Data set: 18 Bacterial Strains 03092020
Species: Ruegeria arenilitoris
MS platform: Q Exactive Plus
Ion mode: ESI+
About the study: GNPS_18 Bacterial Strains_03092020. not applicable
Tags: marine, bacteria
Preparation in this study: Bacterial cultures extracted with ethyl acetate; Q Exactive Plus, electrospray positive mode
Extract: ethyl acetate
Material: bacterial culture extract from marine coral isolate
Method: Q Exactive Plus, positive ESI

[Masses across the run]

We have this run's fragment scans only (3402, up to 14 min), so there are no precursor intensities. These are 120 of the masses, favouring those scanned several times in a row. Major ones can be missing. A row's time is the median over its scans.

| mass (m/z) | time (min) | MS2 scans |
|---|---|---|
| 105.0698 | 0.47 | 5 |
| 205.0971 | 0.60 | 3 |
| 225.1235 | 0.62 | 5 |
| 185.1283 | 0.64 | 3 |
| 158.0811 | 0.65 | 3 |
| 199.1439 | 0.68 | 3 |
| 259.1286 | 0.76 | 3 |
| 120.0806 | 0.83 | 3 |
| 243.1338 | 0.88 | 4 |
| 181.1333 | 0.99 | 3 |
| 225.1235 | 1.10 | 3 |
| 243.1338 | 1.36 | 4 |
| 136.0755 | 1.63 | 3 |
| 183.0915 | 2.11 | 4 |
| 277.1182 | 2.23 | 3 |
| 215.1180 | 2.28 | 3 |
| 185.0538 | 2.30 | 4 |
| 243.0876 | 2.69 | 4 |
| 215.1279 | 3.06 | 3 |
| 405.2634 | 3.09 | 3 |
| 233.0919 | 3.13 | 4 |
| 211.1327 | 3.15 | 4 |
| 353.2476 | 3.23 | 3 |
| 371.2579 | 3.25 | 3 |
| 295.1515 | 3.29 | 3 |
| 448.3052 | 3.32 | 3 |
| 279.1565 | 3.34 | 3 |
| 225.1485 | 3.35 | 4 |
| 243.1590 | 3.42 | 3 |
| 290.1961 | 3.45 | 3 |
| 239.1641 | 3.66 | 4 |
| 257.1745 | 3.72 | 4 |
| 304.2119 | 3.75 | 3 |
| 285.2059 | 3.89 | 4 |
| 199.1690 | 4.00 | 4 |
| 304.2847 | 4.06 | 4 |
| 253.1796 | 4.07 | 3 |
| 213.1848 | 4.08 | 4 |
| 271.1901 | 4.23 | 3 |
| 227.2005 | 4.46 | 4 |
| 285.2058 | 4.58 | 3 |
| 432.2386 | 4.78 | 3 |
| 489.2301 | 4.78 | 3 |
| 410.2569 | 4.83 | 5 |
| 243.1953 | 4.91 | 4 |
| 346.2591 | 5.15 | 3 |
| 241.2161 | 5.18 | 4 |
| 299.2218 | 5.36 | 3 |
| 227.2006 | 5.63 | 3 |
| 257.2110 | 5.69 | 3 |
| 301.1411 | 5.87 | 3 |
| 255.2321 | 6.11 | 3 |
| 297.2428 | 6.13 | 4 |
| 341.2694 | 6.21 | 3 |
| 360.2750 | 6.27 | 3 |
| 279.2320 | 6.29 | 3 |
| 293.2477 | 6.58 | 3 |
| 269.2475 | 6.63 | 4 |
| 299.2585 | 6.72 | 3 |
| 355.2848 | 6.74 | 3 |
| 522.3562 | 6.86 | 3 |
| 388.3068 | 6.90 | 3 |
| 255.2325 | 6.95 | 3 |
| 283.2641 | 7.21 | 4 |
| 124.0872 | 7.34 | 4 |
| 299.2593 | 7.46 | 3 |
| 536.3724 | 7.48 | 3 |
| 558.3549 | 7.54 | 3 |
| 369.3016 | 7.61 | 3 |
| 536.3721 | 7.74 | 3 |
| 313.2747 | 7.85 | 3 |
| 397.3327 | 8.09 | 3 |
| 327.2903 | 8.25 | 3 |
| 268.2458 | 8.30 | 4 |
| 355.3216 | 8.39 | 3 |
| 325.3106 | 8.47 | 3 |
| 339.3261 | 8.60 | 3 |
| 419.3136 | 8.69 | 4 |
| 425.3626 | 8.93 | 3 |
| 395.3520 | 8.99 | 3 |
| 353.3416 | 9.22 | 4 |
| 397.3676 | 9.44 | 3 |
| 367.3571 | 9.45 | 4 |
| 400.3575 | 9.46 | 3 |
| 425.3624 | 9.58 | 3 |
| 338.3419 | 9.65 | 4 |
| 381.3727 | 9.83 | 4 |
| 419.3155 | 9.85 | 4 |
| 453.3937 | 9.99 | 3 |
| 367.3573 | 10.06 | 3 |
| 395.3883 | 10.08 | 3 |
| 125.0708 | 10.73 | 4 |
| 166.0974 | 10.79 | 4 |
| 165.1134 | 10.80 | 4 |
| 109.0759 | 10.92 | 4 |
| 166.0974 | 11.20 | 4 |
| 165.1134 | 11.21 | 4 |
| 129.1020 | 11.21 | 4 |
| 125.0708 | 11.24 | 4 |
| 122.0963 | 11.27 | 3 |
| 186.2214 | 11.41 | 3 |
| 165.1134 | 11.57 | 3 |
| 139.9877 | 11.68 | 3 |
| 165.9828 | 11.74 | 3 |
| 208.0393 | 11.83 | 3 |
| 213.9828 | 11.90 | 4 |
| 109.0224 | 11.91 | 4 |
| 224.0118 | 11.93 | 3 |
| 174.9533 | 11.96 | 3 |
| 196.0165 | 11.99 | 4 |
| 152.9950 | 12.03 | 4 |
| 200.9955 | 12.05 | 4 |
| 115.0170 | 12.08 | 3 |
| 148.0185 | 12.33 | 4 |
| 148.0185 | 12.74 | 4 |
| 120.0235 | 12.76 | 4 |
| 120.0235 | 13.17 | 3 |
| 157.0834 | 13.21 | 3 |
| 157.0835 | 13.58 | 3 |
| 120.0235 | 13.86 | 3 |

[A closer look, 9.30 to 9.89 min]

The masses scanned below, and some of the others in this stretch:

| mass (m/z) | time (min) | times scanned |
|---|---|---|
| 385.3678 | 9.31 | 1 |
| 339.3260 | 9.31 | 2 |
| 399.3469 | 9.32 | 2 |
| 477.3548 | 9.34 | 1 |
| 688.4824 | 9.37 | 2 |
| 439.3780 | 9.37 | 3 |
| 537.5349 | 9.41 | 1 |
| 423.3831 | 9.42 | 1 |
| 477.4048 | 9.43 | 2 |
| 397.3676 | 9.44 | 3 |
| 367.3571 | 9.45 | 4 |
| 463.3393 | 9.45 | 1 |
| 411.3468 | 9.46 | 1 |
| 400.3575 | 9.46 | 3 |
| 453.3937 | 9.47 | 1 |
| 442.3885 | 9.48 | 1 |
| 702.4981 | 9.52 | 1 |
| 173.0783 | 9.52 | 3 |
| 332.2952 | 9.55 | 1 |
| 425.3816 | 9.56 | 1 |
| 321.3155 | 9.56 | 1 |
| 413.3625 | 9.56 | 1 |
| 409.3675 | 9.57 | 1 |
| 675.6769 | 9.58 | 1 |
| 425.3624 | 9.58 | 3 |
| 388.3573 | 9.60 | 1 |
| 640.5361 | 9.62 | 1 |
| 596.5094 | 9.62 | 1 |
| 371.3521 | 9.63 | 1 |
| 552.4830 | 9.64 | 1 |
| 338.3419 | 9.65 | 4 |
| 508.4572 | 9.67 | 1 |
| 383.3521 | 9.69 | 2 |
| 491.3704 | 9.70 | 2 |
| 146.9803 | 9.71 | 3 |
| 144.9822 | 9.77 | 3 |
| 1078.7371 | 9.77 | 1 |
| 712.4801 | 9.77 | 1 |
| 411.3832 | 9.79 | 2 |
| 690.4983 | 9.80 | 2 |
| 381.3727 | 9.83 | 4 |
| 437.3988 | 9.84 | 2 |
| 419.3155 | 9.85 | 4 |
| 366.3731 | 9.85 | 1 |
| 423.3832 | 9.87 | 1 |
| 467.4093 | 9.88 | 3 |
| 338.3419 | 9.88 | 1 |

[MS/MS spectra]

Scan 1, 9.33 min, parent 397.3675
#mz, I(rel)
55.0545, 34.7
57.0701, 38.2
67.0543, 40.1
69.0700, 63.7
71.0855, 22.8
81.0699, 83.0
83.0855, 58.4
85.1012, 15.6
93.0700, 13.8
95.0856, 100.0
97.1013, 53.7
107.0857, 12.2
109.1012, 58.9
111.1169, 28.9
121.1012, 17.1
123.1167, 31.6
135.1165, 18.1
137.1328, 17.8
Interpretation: Composition C25H49O3+; not identified further.

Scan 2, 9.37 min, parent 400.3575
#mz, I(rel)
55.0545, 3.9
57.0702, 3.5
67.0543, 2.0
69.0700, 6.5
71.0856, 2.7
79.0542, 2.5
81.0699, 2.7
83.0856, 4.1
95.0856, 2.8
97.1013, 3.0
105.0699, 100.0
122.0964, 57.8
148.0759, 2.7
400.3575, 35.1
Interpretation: Ion C27H46NO+, likely [M+H]+ of C27H45NO; structure open.

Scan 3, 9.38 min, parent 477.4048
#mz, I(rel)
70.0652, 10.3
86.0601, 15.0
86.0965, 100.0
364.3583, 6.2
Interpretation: Composition C29H53N2O3+; not identified further.

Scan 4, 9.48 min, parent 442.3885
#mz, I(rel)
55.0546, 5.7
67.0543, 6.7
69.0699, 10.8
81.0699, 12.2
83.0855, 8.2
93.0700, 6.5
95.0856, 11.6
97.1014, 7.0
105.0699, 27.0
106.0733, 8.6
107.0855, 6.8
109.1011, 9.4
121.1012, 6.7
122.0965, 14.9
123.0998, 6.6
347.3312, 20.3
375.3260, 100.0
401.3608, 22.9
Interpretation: Ion C26H52NO4+, likely [M+NH4]+ of C26H48O4; structure open.

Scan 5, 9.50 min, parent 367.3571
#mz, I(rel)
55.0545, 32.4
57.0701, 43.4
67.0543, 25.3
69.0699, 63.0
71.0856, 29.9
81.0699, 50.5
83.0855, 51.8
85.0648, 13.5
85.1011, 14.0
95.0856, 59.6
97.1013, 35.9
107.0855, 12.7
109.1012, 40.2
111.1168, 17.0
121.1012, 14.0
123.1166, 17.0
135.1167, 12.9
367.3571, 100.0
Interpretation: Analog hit: FA 22:1 | [M+H]+ | delta +28.0313 | +C2H4. 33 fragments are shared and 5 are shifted. That gives C24H46O2 ([M+H]+). Reads as C2H4 more (chain two carbons longer, or two methyls).

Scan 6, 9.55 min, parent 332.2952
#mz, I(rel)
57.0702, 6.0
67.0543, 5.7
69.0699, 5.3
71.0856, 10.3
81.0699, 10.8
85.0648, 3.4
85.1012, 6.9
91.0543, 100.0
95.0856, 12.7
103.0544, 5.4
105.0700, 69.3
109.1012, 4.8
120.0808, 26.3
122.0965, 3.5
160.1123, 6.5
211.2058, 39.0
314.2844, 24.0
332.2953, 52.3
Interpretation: Ion C22H38NO+, likely [M+H]+ of C22H37NO; structure open.

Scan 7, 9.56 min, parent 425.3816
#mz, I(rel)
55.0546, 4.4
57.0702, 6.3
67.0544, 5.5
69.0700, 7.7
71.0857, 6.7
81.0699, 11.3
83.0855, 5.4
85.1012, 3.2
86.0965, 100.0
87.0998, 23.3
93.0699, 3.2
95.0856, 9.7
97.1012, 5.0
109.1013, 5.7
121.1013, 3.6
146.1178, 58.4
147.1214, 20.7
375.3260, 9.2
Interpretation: Small ions: 146.1178 C7H16NO2+, 95.0856 C7H11+, 86.0965 C5H12N+, 81.0699 C6H9+, 69.0700 C5H9+. No confident formula. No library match.

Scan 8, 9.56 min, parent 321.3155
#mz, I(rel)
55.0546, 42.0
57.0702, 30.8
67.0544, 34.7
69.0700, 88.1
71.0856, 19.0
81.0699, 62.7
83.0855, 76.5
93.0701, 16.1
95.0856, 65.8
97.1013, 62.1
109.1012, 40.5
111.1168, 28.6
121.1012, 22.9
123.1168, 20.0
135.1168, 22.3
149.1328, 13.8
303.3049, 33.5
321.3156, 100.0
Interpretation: Composition C22H41O+; not identified further. Class: Fatty Acyls.

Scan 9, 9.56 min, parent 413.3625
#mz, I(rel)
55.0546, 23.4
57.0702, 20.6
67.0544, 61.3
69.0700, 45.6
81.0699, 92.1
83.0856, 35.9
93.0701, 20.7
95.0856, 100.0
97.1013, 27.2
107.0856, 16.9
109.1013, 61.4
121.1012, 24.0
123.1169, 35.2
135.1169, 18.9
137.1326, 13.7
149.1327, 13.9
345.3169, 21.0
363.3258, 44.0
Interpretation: Level 3: related to MG 24:1, with -C2H4 (-28.0313 Da). (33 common, 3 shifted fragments) So [M+H]+ of C25H48O4. Reads as C2H4 fewer (chain two carbons shorter). The scaffold is a hypothesis.

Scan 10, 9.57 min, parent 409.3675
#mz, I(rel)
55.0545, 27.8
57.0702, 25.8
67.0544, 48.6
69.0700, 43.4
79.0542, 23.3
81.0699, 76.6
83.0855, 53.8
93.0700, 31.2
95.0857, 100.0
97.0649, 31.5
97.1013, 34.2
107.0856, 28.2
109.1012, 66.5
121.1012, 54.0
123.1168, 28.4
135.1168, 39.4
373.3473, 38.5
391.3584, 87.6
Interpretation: Level 3: related to FA 22:1, with +C4H6O (+70.0419 Da). (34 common, 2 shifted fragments) Formula C26H48O3, [M+H]+.

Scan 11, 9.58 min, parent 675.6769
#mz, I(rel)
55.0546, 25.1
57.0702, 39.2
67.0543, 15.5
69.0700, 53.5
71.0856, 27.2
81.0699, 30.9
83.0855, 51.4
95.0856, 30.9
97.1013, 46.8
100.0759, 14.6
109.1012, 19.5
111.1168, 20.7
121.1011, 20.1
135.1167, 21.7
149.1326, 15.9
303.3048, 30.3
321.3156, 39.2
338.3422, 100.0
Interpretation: Composition C44H87N2O2+; not identified further. Class: Fatty Acyls.

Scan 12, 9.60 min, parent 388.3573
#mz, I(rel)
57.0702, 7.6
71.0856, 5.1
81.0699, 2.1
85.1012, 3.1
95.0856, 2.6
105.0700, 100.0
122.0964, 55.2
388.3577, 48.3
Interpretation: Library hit: CCCCCCCCCCCCCCCCCC(=O)NCCc1ccccc1; C26H45NO; [M+H]+. Chain isomers are possible.

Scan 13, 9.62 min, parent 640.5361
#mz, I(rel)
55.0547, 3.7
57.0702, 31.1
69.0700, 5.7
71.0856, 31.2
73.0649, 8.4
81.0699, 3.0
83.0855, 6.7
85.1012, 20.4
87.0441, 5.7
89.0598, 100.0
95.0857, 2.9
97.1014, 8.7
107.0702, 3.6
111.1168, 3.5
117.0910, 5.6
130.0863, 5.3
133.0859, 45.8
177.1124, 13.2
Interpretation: [M+NH4]+ of C34H70O9; a weak lead is CCCCCCCCCCCCCCCCCCOCCOCCOCCOCCOCCOCCOCCOCCO or something close to it.

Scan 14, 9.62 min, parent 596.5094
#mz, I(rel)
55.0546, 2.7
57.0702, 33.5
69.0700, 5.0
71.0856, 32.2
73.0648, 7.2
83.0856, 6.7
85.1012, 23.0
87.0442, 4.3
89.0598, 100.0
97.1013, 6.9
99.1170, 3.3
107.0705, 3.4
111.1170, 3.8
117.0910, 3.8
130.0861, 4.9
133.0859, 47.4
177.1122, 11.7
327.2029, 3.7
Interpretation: [M+NH4]+ of C32H66O8; a weak lead is CCCCCCCCCCCCCCCCCCOCCOCCOCCOCCOCCOCCOCCO or something close to it. Class: Organooxygen compounds.

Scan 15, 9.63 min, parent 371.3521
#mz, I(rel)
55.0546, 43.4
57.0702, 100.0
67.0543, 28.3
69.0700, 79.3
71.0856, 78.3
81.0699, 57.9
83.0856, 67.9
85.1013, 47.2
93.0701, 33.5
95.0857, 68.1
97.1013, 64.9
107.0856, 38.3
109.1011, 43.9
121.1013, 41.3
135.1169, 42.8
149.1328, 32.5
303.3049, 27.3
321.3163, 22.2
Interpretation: Ion C23H47O3+, likely [M+H]+ of C23H46O3; structure open. Class: Fatty Acyls.
Chance of each structure for C23H46O3 [M+H]+:
- methyl 12-hydroxydocosanoate, CCCCCCCCCCC(O)CCCCCCCCCCC(=O)OC (5%)
- methyl 11-hydroxydocosanoate, CCCCCCCCCCCC(O)CCCCCCCCCC(=O)OC (4%)
- methyl 10-hydroxydocosanoate, CCCCCCCCCCCCC(O)CCCCCCCCC(=O)OC (4%)
- methyl 5-hydroxydocosanoate, CCCCCCCCCCCCCCCCCC(O)CCCC(=O)OC (3%)
- other (84%)

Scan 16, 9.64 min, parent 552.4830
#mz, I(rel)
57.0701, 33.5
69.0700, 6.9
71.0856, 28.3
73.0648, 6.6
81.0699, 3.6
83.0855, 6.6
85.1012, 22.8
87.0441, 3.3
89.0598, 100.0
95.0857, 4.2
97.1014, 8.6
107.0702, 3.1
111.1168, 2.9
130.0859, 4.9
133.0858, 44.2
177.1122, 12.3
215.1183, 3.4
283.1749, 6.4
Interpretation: [M+NH4]+ of C30H62O7; a weak lead is CCCCCCCCCCCCCCCCCCOCCOCCOCCOCCOCCOCCO or something close to it. Class: Organooxygen compounds.

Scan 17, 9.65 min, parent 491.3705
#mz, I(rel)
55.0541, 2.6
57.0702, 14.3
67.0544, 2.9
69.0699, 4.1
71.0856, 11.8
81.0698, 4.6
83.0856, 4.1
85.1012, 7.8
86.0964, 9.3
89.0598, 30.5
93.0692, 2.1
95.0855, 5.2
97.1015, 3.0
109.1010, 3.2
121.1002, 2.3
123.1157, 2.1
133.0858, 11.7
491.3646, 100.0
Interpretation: Small ions: 89.0598 C4H9O2+, 86.0964 C5H12N+, 85.1012 C6H13+, 71.0856 C5H11+, 57.0702 C4H9+. Tentative formulas, best first: C25H51N2O7+, score 0.14. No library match.

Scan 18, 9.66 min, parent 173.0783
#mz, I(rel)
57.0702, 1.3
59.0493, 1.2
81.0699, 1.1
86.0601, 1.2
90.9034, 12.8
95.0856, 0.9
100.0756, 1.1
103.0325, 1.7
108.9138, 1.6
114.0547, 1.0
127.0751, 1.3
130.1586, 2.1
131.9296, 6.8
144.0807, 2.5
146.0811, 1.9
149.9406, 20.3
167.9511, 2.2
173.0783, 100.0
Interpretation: Best ion formula, uncertain: C6H14NaO4+.

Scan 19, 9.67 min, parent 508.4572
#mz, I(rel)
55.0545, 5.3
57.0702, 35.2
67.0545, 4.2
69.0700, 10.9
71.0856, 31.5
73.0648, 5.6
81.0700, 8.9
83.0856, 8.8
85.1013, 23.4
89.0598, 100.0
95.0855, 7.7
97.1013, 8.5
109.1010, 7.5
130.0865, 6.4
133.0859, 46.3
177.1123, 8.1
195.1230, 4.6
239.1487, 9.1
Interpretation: Ion C28H62NO6+, likely [M+NH4]+ of C28H58O6; structure open. Class: Organooxygen compounds.
Chance of each structure for C28H58O6 [M+NH4]+:
- 2-[2-[2-[2-(2-octadecoxyethoxy)ethoxy]ethoxy]ethoxy]ethanol, CCCCCCCCCCCCCCCCCCOCCOCCOCCOCCOCCO (49%)
- other (51%)

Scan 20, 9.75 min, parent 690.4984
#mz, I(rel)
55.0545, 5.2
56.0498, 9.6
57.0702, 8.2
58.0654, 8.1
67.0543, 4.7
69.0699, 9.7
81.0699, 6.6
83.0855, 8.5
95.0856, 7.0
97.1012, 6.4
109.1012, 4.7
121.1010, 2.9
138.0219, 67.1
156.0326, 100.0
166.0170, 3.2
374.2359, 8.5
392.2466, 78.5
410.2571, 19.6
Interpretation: Small ions: 83.0855 C6H11+, 69.0699 C5H9+, 58.0654 C3H8N+, 57.0702 C4H9+, 56.0498 C3H6N+. No confident formula. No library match.

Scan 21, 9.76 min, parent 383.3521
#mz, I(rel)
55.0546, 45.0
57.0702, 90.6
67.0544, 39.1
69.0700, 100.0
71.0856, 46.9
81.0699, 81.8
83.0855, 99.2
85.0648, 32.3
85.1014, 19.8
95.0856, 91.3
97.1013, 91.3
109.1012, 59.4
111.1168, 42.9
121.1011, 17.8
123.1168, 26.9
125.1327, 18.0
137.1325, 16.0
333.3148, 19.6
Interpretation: Composition C24H47O3+; not identified further.

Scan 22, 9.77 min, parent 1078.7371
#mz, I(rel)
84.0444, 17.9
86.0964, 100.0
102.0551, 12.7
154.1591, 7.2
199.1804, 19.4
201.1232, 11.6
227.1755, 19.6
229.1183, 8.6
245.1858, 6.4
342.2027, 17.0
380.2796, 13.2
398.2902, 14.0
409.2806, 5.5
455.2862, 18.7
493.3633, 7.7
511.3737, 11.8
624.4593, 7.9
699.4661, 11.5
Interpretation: [M+H]+ of C56H99N7O13; a weak lead is pumilacidin C, CCC(C)C1NC(=O)C(CC(C)C)NC(=O)C(CC(=O)O)NC(=O)C(CC(C)C)NC(=O)C(CC(C)C)NC(=O)C(CC(C)C)NC(=O)C(CCC(=O)O)NC(=O)CC(CCCCCCCCCCCC(C)C)OC1=O or something close to it. Class: Peptidomimetics.
Chance of each structure for C56H99N7O13 [M+H]+:
- pumilacidin C, CCC(C)C1NC(=O)C(CC(C)C)NC(=O)C(CC(=O)O)NC(=O)C(CC(C)C)NC(=O)C(CC(C)C)NC(=O)C(CC(C)C)NC(=O)C(CCC(=O)O)NC(=O)CC(CCCCCCCCCCCC(C)C)OC1=O (29%)
- other (71%)

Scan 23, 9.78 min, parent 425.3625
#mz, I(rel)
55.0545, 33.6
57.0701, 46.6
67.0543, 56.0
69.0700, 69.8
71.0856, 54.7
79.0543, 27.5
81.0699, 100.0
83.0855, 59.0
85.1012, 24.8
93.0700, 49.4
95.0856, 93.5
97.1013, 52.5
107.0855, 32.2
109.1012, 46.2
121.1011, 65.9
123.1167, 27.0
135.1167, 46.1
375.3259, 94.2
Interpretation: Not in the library, but it fragments like MG 24:1 offset by -16.0313 = -CH4. (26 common, 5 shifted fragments) So [M+H]+ of C26H48O4. The formula is firmer than the structure.

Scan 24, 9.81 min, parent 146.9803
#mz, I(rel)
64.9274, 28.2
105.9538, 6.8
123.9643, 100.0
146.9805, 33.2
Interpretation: Likely magnesium adduct ion: MgC2H4N2O2Cl+.

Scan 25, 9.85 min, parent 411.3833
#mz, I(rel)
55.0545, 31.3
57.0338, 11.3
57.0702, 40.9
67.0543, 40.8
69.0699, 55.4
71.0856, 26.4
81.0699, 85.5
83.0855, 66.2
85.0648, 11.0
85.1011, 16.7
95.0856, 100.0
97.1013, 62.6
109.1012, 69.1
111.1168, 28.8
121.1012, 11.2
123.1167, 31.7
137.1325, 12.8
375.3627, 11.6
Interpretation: Composition C26H51O3+; not identified further.

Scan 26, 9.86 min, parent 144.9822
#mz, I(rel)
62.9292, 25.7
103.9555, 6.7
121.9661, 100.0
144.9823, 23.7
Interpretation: Likely inorganic or metal-containing ion.

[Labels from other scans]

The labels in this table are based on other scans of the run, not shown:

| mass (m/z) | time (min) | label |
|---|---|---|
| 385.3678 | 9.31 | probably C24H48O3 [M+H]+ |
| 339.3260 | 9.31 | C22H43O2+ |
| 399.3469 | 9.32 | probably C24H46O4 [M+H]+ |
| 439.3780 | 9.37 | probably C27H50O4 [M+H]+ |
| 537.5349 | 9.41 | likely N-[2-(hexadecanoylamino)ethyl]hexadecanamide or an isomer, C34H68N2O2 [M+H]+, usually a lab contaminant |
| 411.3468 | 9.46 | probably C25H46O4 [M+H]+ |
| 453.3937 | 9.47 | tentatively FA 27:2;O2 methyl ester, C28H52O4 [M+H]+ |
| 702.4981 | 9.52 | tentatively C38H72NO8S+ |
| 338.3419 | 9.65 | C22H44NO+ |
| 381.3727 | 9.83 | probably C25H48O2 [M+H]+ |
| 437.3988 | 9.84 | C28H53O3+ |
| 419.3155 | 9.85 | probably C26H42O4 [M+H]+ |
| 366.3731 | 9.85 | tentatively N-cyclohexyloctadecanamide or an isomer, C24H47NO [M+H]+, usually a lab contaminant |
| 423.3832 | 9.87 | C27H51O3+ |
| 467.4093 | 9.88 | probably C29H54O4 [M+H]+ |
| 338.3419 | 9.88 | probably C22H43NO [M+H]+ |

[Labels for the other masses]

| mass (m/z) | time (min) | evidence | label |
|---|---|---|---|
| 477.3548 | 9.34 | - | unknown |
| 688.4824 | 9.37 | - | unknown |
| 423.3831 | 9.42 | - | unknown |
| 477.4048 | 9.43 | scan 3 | C29H53N2O3+ |
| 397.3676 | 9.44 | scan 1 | C25H49O3+ |
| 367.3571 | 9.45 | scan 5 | probably C24H46O2 [M+H]+ |
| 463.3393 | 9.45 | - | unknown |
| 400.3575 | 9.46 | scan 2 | probably C27H45NO [M+H]+ |
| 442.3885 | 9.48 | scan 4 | probably C26H48O4 [M+NH4]+ |
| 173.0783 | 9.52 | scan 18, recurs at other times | tentatively C6H14NaO4+ (perhaps background, or a peak's tail) |
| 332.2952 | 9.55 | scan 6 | probably C22H37NO [M+H]+ |
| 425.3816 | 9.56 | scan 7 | unknown |
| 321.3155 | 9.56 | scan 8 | C22H41O+ |
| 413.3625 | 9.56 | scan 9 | probably C25H48O4 [M+H]+ |
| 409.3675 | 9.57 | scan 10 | probably C26H48O3 [M+H]+ |
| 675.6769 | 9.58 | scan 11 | C44H87N2O2+ |
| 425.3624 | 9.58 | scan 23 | probably C26H48O4 [M+H]+ |
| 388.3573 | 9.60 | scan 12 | putatively CCCCCCCCCCCCCCCCCC(=O)NCCc1ccccc1 or an isomer, C26H45NO [M+H]+ |
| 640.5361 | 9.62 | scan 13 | tentatively CCCCCCCCCCCCCCCCCCOCCOCCOCCOCCOCCOCCOCCOCCO or an isomer, C34H70O9 [M+NH4]+, usually a lab contaminant |
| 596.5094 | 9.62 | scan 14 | tentatively CCCCCCCCCCCCCCCCCCOCCOCCOCCOCCOCCOCCOCCO or an isomer, C32H66O8 [M+NH4]+, usually a lab contaminant |
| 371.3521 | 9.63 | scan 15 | probably C23H46O3 [M+H]+ |
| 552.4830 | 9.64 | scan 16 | tentatively CCCCCCCCCCCCCCCCCCOCCOCCOCCOCCOCCOCCO or an isomer, C30H62O7 [M+NH4]+, usually a lab contaminant |
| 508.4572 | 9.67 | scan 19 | probably C28H58O6 [M+NH4]+ |
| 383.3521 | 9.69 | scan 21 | C24H47O3+ |
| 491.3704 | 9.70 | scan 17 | unknown |
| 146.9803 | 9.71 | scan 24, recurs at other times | probably a magnesium adduct ion (perhaps background, or a peak's tail) |
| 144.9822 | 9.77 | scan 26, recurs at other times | probably an inorganic or metal-containing ion (perhaps background, or a peak's tail) |
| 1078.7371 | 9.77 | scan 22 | tentatively pumilacidin C or an isomer, C56H99N7O13 [M+H]+ |
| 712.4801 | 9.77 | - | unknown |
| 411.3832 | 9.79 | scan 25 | C26H51O3+ |
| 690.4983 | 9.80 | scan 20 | unknown |